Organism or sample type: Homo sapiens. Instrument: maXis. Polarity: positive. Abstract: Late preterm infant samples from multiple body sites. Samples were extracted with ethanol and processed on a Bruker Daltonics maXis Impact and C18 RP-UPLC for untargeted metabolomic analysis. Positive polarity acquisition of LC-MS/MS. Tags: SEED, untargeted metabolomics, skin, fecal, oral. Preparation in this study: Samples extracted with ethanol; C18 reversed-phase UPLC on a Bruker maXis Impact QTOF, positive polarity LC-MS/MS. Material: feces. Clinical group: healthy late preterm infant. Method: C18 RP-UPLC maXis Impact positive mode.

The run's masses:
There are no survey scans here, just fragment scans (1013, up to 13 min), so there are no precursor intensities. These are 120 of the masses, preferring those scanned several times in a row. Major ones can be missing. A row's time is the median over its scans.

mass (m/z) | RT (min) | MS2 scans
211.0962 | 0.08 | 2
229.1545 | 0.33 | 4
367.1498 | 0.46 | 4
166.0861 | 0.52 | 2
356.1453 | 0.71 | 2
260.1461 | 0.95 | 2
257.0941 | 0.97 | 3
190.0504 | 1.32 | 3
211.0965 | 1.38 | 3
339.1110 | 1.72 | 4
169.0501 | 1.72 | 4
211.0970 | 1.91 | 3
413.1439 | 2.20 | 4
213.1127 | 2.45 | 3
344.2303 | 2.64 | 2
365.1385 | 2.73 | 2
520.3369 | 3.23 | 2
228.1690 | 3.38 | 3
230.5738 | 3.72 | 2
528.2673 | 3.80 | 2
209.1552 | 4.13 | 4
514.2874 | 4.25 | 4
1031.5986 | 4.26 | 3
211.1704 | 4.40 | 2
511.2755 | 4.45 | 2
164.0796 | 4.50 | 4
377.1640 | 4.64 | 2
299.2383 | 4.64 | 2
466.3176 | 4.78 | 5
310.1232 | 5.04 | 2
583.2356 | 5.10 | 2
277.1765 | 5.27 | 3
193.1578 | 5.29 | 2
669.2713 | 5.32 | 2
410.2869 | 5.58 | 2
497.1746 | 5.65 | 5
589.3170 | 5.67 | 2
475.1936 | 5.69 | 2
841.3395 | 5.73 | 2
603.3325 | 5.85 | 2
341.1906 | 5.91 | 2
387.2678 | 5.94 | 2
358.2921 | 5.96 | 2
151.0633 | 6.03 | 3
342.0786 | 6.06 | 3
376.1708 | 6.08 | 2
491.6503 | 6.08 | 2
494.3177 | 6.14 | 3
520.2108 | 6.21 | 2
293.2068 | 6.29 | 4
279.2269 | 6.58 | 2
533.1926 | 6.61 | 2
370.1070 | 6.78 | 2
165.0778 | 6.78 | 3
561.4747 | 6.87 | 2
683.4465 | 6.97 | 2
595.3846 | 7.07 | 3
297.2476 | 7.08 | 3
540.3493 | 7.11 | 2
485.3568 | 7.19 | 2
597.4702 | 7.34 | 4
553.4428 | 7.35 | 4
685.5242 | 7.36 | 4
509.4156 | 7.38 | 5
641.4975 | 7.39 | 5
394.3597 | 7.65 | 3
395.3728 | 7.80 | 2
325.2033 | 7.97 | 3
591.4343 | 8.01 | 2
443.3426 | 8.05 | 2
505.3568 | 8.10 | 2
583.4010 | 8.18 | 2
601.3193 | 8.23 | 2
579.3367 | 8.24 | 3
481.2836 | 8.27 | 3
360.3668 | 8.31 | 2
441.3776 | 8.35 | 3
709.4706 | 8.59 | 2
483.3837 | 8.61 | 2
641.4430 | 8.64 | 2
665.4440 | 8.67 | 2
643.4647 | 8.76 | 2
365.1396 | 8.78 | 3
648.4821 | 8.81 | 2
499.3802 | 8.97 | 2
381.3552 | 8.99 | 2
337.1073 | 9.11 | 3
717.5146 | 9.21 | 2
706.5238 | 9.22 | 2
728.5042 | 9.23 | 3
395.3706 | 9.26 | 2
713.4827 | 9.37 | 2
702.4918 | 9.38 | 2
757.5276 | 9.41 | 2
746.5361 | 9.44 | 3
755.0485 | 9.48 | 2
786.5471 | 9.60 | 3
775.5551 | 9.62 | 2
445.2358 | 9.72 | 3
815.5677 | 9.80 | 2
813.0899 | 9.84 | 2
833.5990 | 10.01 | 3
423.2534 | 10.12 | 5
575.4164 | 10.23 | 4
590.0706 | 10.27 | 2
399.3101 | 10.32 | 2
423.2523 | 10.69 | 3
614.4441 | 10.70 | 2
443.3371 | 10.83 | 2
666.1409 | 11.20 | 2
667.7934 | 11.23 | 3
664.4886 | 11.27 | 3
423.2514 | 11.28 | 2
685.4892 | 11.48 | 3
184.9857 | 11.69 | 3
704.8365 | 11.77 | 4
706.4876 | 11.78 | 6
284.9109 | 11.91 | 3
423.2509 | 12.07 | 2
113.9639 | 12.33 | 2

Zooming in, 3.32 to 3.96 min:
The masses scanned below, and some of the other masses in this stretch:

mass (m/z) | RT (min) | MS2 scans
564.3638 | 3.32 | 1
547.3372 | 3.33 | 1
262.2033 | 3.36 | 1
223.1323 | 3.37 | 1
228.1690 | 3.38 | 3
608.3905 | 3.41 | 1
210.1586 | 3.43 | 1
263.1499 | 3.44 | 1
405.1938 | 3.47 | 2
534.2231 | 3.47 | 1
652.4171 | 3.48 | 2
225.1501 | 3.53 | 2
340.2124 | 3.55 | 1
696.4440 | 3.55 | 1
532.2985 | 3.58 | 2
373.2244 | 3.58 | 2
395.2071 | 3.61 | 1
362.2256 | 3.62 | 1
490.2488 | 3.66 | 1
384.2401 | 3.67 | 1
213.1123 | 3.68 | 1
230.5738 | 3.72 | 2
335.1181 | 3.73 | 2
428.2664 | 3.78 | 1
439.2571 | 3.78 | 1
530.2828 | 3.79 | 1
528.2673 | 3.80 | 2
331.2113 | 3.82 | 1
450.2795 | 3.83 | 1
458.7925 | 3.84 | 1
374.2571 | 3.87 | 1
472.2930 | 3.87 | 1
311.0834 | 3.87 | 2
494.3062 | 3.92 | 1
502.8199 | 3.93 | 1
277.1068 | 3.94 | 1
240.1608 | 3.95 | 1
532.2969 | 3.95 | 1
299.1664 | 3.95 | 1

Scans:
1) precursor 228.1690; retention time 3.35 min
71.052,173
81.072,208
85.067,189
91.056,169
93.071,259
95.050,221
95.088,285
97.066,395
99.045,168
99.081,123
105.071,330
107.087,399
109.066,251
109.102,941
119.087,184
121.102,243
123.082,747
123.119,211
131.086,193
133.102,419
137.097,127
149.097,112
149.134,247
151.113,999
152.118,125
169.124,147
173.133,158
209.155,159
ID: Likely formula C13H22O3 ([M+H]+, ion C13H23O3+). The selected precursor is its M+1 isotope peak. Estimated probability 0.74.

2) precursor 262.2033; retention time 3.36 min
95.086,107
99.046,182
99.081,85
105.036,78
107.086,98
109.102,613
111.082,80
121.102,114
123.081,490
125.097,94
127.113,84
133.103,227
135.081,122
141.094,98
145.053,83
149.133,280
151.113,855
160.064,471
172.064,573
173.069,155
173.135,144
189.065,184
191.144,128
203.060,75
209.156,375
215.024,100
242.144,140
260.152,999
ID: Likely formula C13H24O4 ([M+NH4]+, ion C13H28NO4+). Estimated probability 0.82.
Peak formulas, by exact mass:
95.086 C7H11+
99.046 C5H7O2+
99.081 C6H11O+
107.086 C8H11+
109.102 C8H13+
111.082 C7H11O+
121.102 C9H13+
123.081 C8H11O+
125.097 C8H13O+
127.113 C8H15O+
133.103 C10H13+
135.081 C9H11O+
149.133 C11H17+
151.113 C10H15O+
173.135 C13H17+
191.144 C13H19O+
209.156 C13H21O2+ (2 H2O + NH3 lost)

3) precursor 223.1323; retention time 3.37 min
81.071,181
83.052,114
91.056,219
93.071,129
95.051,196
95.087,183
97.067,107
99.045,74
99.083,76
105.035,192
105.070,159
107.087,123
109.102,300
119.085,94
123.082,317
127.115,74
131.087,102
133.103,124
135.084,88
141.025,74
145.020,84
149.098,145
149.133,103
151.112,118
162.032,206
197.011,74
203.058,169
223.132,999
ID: Ion formula probably C13H19O3+. Estimated probability 0.52.
Peak formulas, by exact mass:
81.071 C6H9+
91.056 C7H7+
93.071 C7H9+
95.051 C6H7O+
95.087 C7H11+
97.067 C6H9O+
99.045 C5H7O2+
105.035 C7H5O+
105.070 C8H9+
107.087 C8H11+
109.102 C8H13+
119.085 C9H11+
123.082 C8H11O+
131.087 C10H11+ (C3H8O3 lost)
133.103 C10H13+ (C3H6O3 lost)
149.098 C10H13O+ (C3H6O2 lost)
149.133 C11H17+ (C2H2O3 lost)
151.112 C10H15O+ (C3H4O2 lost)
223.132 C13H19O3+ precursor

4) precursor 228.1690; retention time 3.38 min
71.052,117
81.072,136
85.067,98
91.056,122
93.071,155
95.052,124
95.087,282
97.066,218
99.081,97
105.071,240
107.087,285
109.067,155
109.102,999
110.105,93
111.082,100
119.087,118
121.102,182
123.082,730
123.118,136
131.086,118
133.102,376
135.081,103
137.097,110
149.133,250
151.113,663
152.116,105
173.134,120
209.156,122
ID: Likely formula C13H22O3 ([M+H]+, ion C13H23O3+). The selected precursor is its M+1 isotope peak. Estimated probability 0.74.

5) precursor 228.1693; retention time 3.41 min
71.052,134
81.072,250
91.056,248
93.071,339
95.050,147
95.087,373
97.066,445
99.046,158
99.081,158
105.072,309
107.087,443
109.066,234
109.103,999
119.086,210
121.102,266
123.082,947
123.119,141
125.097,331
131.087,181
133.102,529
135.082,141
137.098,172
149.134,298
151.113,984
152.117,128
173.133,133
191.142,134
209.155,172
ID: Likely formula C13H22O3 ([M+H]+, ion C13H23O3+). The selected precursor is its M+1 isotope peak. Estimated probability 0.74.

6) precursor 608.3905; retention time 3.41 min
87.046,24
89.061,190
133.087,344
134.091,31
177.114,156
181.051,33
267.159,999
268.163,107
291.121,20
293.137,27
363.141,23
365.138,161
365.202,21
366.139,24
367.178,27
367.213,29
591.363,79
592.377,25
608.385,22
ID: Tentatively HO-PEG13-OH, OCCOCCOCCOCCOCCOCCOCCOCCOCCOCCOCCOCCOCCO (C26H54O14, [M+NH4]+). Estimated probability 0.68. Likely class: Organooxygen compounds.
Ranked candidates for C26H54O14 [M+NH4]+:
0.68 HO-PEG13-OH, OCCOCCOCCOCCOCCOCCOCCOCCOCCOCCOCCOCCOCCO
0.32 other
Peak formulas, by exact mass:
89.061 C4H9O2+
133.087 C6H13O3+
177.114 C8H17O4+
267.159 C15H23O4+
591.363 C26H55O14+ (NH3 lost)
608.385 C26H58NO14+ precursor

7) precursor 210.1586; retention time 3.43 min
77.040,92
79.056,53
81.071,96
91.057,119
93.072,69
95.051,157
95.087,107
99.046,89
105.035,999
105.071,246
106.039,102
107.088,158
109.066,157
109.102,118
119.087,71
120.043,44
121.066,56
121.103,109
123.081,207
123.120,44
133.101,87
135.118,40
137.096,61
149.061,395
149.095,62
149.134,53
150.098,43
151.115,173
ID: Ion formula probably C13H21O2+. The selected precursor is its M+1 isotope peak. Estimated probability 0.84.

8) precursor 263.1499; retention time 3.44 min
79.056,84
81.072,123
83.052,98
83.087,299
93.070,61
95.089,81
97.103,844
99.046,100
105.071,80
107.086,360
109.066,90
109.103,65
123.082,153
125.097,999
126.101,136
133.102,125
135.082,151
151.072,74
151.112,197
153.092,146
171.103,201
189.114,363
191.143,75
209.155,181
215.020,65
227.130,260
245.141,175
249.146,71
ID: Likely the lipid MG 9:1;O2 (C12H22O6, [M+H]+). Estimated probability 0.75.
Peak formulas, by exact mass:
79.056 C6H7+
81.072 C6H9+
83.087 C6H11+
93.070 C7H9+
97.103 C7H13+
99.046 C5H7O2+
105.071 C8H9+
107.086 C8H11+
109.066 C7H9O+
109.103 C8H13+
123.082 C8H11O+
125.097 C8H13O+
133.102 C10H13+
135.082 C9H11O+
151.112 C10H15O+
153.092 C9H13O2+
171.103 C9H15O3+ (C3H8O3 lost)
189.114 C9H17O4+ (C3H6O2 lost)
227.130 C12H19O4+ (2 H2O lost)
245.141 C12H21O5+ (H2O lost)

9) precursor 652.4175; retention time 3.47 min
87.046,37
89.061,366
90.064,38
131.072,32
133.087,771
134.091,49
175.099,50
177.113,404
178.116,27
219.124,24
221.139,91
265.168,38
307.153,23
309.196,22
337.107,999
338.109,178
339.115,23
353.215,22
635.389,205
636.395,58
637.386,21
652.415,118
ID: The ion is C28H62NO15+. Estimated probability 0.98. Likely class: Organooxygen compounds.
Peak formulas, by exact mass:
89.061 C4H9O2+
133.087 C6H13O3+
177.113 C8H17O4+
221.139 C10H21O5+
635.389 C28H59O15+ (NH3 lost)
652.415 C28H62NO15+ precursor

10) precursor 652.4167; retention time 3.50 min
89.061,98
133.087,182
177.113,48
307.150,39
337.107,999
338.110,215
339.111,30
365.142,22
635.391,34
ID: Ion formula probably C28H62NO15+.

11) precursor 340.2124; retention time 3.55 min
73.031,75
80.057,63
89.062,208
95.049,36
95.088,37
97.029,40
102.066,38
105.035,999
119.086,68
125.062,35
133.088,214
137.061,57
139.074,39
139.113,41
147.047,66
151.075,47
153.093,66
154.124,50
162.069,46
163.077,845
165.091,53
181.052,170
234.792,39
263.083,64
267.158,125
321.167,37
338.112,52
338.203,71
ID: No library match. Candidate ion formulas, none certain: C18H30NO5+ 0.65. If C18H30NO5+: assigned product ions: 267.158 C15H23O4+, 181.052 C9H9O4+, 165.091 C10H13O2+, 163.077 C10H11O2+, 154.124 C9H16NO+, 153.093 C9H13O2+, 151.075 C9H11O2+, 139.113 C9H15O+, 137.061 C8H9O2+, 119.086 C9H11+, 105.035 C7H5O+.

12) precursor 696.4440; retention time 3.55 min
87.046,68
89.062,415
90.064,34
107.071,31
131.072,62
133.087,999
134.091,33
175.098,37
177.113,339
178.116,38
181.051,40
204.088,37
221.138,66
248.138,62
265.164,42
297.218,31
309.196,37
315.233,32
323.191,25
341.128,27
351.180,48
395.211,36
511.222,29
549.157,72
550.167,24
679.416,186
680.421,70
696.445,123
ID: Likely HO-PEG15-OH, OCCOCCOCCOCCOCCOCCOCCOCCOCCOCCOCCOCCOCCOCCOCCO (C30H62O16, [M+NH4]+). This scan alone may not settle the call. Estimated probability 0.89.
Ranked candidates for C30H62O16 [M+NH4]+:
0.89 HO-PEG15-OH, OCCOCCOCCOCCOCCOCCOCCOCCOCCOCCOCCOCCOCCOCCOCCO
0.11 other
Peak formulas, by exact mass:
87.046 C4H7O2+
89.062 C4H9O2+
131.072 C6H11O3+
133.087 C6H13O3+
177.113 C8H17O4+
221.138 C10H21O5+
265.164 C12H25O6+
351.180 C19H27O6+
679.416 C30H63O16+ (NH3 lost)
696.445 C30H66NO16+ precursor

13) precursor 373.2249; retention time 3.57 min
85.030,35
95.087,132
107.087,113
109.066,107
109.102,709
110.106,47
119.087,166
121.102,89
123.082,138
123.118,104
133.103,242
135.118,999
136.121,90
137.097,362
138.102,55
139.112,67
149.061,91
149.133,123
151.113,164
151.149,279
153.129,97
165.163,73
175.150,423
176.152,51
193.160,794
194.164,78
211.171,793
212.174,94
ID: Likely formula C19H32O7 ([M+H]+, ion C19H33O7+). Estimated probability 0.97.
Ranked candidates for C19H32O7 [M+H]+:
0.12 CC1=CC(=O)CC(C)(C)C1CCC(C)OC1OC(CO)C(O)C(O)C1O
0.88 other
Peak formulas, by exact mass:
95.087 C7H11+
107.087 C8H11+
109.066 C7H9O+
109.102 C8H13+
119.087 C9H11+
121.102 C9H13+
123.082 C8H11O+
123.118 C9H15+
133.103 C10H13+
135.118 C10H15+
137.097 C9H13O+
139.112 C9H15O+
149.061 C9H9O2+
149.133 C11H17+
151.113 C10H15O+
151.149 C11H19+
153.129 C10H17O+
165.163 C12H21+
175.150 C13H19+
193.160 C13H21O+
211.171 C13H23O2+

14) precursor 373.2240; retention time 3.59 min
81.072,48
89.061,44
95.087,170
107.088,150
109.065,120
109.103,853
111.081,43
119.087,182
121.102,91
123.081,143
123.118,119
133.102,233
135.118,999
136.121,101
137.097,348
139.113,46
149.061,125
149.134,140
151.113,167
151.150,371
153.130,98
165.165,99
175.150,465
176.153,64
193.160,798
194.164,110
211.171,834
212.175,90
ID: Likely formula C19H32O7 ([M+H]+, ion C19H33O7+). Estimated probability 0.98.
Ranked candidates for C19H32O7 [M+H]+:
0.12 CC1=CC(=O)CC(C)(C)C1CCC(C)OC1OC(CO)C(O)C(O)C1O
0.88 other
Peak formulas, by exact mass:
81.072 C6H9+
89.061 C4H9O2+
95.087 C7H11+
107.088 C8H11+
109.065 C7H9O+
109.103 C8H13+
111.081 C7H11O+
119.087 C9H11+
121.102 C9H13+
123.081 C8H11O+
123.118 C9H15+
133.102 C10H13+
135.118 C10H15+
137.097 C9H13O+
139.113 C9H15O+
149.061 C9H9O2+
149.134 C11H17+
151.113 C10H15O+
151.150 C11H19+
153.130 C10H17O+
165.165 C12H21+
175.150 C13H19+
193.160 C13H21O+
211.171 C13H23O2+

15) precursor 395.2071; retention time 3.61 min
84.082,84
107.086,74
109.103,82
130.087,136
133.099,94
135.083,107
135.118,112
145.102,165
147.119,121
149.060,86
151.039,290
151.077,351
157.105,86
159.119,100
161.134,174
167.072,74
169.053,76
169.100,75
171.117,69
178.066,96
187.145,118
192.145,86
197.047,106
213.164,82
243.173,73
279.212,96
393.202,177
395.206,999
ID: Elutes with scan 13, and together they fit one molecule, C19H32O7, as [M+H]+ there and [M+Na]+ here. Going by this scan only: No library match. No formula scored well. Small ions: 135.118 C10H15+, 109.103 C8H13+, 84.082 C5H10N+.

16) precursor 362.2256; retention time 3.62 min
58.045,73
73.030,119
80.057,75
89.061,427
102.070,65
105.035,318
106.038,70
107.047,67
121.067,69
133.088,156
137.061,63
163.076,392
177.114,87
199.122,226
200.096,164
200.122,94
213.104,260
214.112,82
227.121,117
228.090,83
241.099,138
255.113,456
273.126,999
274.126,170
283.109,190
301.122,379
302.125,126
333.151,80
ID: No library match. No formula scored well. Small ions: 89.061 C4H9O2+, 73.030 C3H5O2+.

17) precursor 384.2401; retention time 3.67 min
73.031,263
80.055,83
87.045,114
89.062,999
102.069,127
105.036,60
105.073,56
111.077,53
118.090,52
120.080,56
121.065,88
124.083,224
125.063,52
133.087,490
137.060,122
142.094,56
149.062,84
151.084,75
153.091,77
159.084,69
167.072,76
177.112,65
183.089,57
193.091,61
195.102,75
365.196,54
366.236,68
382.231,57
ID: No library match. No formula scored well. Small ions: 89.062 C4H9O2+, 87.045 C4H7O2+.

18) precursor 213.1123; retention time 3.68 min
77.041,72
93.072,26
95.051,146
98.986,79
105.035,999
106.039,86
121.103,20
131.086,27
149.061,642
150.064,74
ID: Ion formula probably C11H17O4+. This scan alone may not settle the call. Estimated probability 0.71.
Peak formulas, by exact mass:
95.051 C6H7O+
105.035 C7H5O+
149.061 C9H9O2+

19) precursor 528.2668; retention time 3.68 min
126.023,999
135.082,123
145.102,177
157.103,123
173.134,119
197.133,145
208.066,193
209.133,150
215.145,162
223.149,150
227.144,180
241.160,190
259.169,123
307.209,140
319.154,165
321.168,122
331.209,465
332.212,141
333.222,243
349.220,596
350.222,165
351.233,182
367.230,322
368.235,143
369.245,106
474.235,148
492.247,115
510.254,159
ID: Ion formula probably C26H42NO8S+. Estimated probability 0.65.
Peak formulas, by exact mass:
126.023 C2H8NO3S+
135.082 C9H11O+
145.102 C11H13+
157.103 C12H13+
173.134 C13H17+
197.133 C15H17+
208.066 C7H14NO4S+
209.133 C16H17+
223.149 C17H19+
227.144 C16H19O+
241.160 C17H21O+
259.169 C17H23O2+
319.154 C18H23O5+
321.168 C18H25O5+
474.235 C26H36NO5S+ (3 H2O lost)
492.247 C26H38NO6S+ (2 H2O lost)
510.254 C26H40NO7S+ (H2O lost)

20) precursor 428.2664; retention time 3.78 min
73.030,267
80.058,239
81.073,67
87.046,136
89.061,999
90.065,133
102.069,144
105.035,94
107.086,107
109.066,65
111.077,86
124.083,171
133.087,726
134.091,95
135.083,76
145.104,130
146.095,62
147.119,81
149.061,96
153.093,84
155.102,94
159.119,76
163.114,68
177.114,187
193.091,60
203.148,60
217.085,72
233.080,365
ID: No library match. No formula scored well. Small ions: 89.061 C4H9O2+, 73.030 C3H5O2+.

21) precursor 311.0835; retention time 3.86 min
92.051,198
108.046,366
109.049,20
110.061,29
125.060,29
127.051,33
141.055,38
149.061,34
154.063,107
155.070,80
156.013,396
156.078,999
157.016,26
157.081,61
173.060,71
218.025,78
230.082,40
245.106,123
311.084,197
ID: Likely Sulfadimethoxine, COc1cc(NS(=O)(=O)c2ccc(N)cc2)nc(OC)n1 (C12H14N4O4S, [M+H]+). Estimated probability 0.79. Likely class: Benzene and substituted derivatives.
Ranked candidates for C12H14N4O4S [M+H]+:
0.79 Sulfadimethoxine, COc1cc(NS(=O)(=O)c2ccc(N)cc2)nc(OC)n1
0.09 sulphamoprine, COc1cc(OC)nc(NS(=O)(=O)c2ccc(N)cc2)n1
0.05 Sulfadoxine, COc1ncnc(NS(=O)(=O)c2ccc(N)cc2)c1OC
0.07 other
Peak formulas, by exact mass:
92.051 C6H6N+
108.046 C6H6NO+
154.063 C6H8N3O2+
155.070 C8H11O3+
156.013 C6H6NO2S+
156.078 C6H10N3O2+
218.025 C6H8N3O4S+ (C6H7N lost)
245.106 C12H13N4O2+ (H2O2S lost)
311.084 C12H15N4O4S+ precursor

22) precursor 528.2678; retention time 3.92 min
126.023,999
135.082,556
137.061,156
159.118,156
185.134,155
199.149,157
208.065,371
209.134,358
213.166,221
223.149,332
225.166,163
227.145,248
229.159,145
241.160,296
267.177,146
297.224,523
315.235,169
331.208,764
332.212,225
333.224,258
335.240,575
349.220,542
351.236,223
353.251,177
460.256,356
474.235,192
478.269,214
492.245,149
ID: Likely formula C26H41NO8S ([M+H]+, ion C26H42NO8S+). Estimated probability 0.77. Likely class: Steroids and steroid derivatives.
Peak formulas, by exact mass:
126.023 C2H8NO3S+
135.082 C9H11O+
137.061 C8H9O2+
159.118 C12H15+
185.134 C14H17+
199.149 C15H19+
208.065 C7H14NO4S+
209.134 C16H17+
213.166 C16H21+
223.149 C17H19+
229.159 C16H21O+
241.160 C17H21O+
474.235 C26H36NO5S+ (3 H2O lost)
492.245 C26H38NO6S+ (2 H2O lost)

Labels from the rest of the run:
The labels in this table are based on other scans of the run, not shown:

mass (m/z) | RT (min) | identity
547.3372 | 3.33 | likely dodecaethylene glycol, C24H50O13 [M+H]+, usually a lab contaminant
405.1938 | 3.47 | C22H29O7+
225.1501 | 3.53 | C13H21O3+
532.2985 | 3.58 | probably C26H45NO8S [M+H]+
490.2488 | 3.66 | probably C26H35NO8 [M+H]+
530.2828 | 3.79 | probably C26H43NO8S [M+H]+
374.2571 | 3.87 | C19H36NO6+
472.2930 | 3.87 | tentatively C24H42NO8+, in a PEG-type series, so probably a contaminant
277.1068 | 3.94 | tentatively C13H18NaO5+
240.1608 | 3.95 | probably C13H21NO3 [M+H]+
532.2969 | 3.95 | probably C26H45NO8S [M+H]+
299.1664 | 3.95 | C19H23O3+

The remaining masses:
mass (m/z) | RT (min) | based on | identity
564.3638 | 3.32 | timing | probably [M+NH4]+ of the molecule that gives 547.3372 (likely dodecaethylene glycol), usually a lab contaminant
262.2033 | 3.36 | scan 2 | probably C13H24O4 [M+NH4]+
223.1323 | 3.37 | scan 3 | tentatively C13H19O3+
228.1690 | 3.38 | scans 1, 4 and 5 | perhaps an isotope peak of C13H23O3+
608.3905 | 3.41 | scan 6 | tentatively HO-PEG13-OH, C26H54O14 [M+NH4]+, usually a lab contaminant
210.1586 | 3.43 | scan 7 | perhaps an isotope peak of C13H21O2+
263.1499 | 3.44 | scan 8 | likely MG 9:1;O2, C12H22O6 [M+H]+
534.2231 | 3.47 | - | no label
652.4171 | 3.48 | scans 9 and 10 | C28H62NO15+, in a PEG-type series, so probably a contaminant
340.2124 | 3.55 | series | likely an ethoxylated polymer, in a series with steps of C2H4O
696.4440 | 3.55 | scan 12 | likely HO-PEG15-OH, C30H62O16 [M+NH4]+, usually a lab contaminant
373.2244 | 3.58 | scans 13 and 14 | probably C19H32O7 [M+H]+
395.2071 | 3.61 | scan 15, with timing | probably [M+Na]+ of the molecule that gives 373.2244 (C19H32O7)
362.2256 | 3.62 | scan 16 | no label
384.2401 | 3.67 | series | likely an ethoxylated polymer, in a series with steps of C2H4O
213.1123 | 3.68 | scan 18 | tentatively C11H17O4+
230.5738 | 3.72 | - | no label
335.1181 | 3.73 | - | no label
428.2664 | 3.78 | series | likely an ethoxylated polymer, in a series with steps of C2H4O
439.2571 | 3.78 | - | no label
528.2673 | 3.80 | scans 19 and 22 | probably C26H41NO8S [M+H]+
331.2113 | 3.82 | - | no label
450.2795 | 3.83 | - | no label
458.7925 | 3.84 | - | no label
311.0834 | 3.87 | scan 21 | likely Sulfadimethoxine, C12H14N4O4S [M+H]+, often an added standard
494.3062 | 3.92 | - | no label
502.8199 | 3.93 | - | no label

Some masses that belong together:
- At 3.33 min, 2 masses probably come from one molecule, likely dodecaethylene glycol (C24H50O13), usually a lab contaminant: 547.3372 [M+H]+ and 564.3638 [M+NH4]+.
- At 3.58 min, 2 masses probably come from one molecule, C19H32O7: 373.2244 [M+H]+ and 395.2071 [M+Na]+.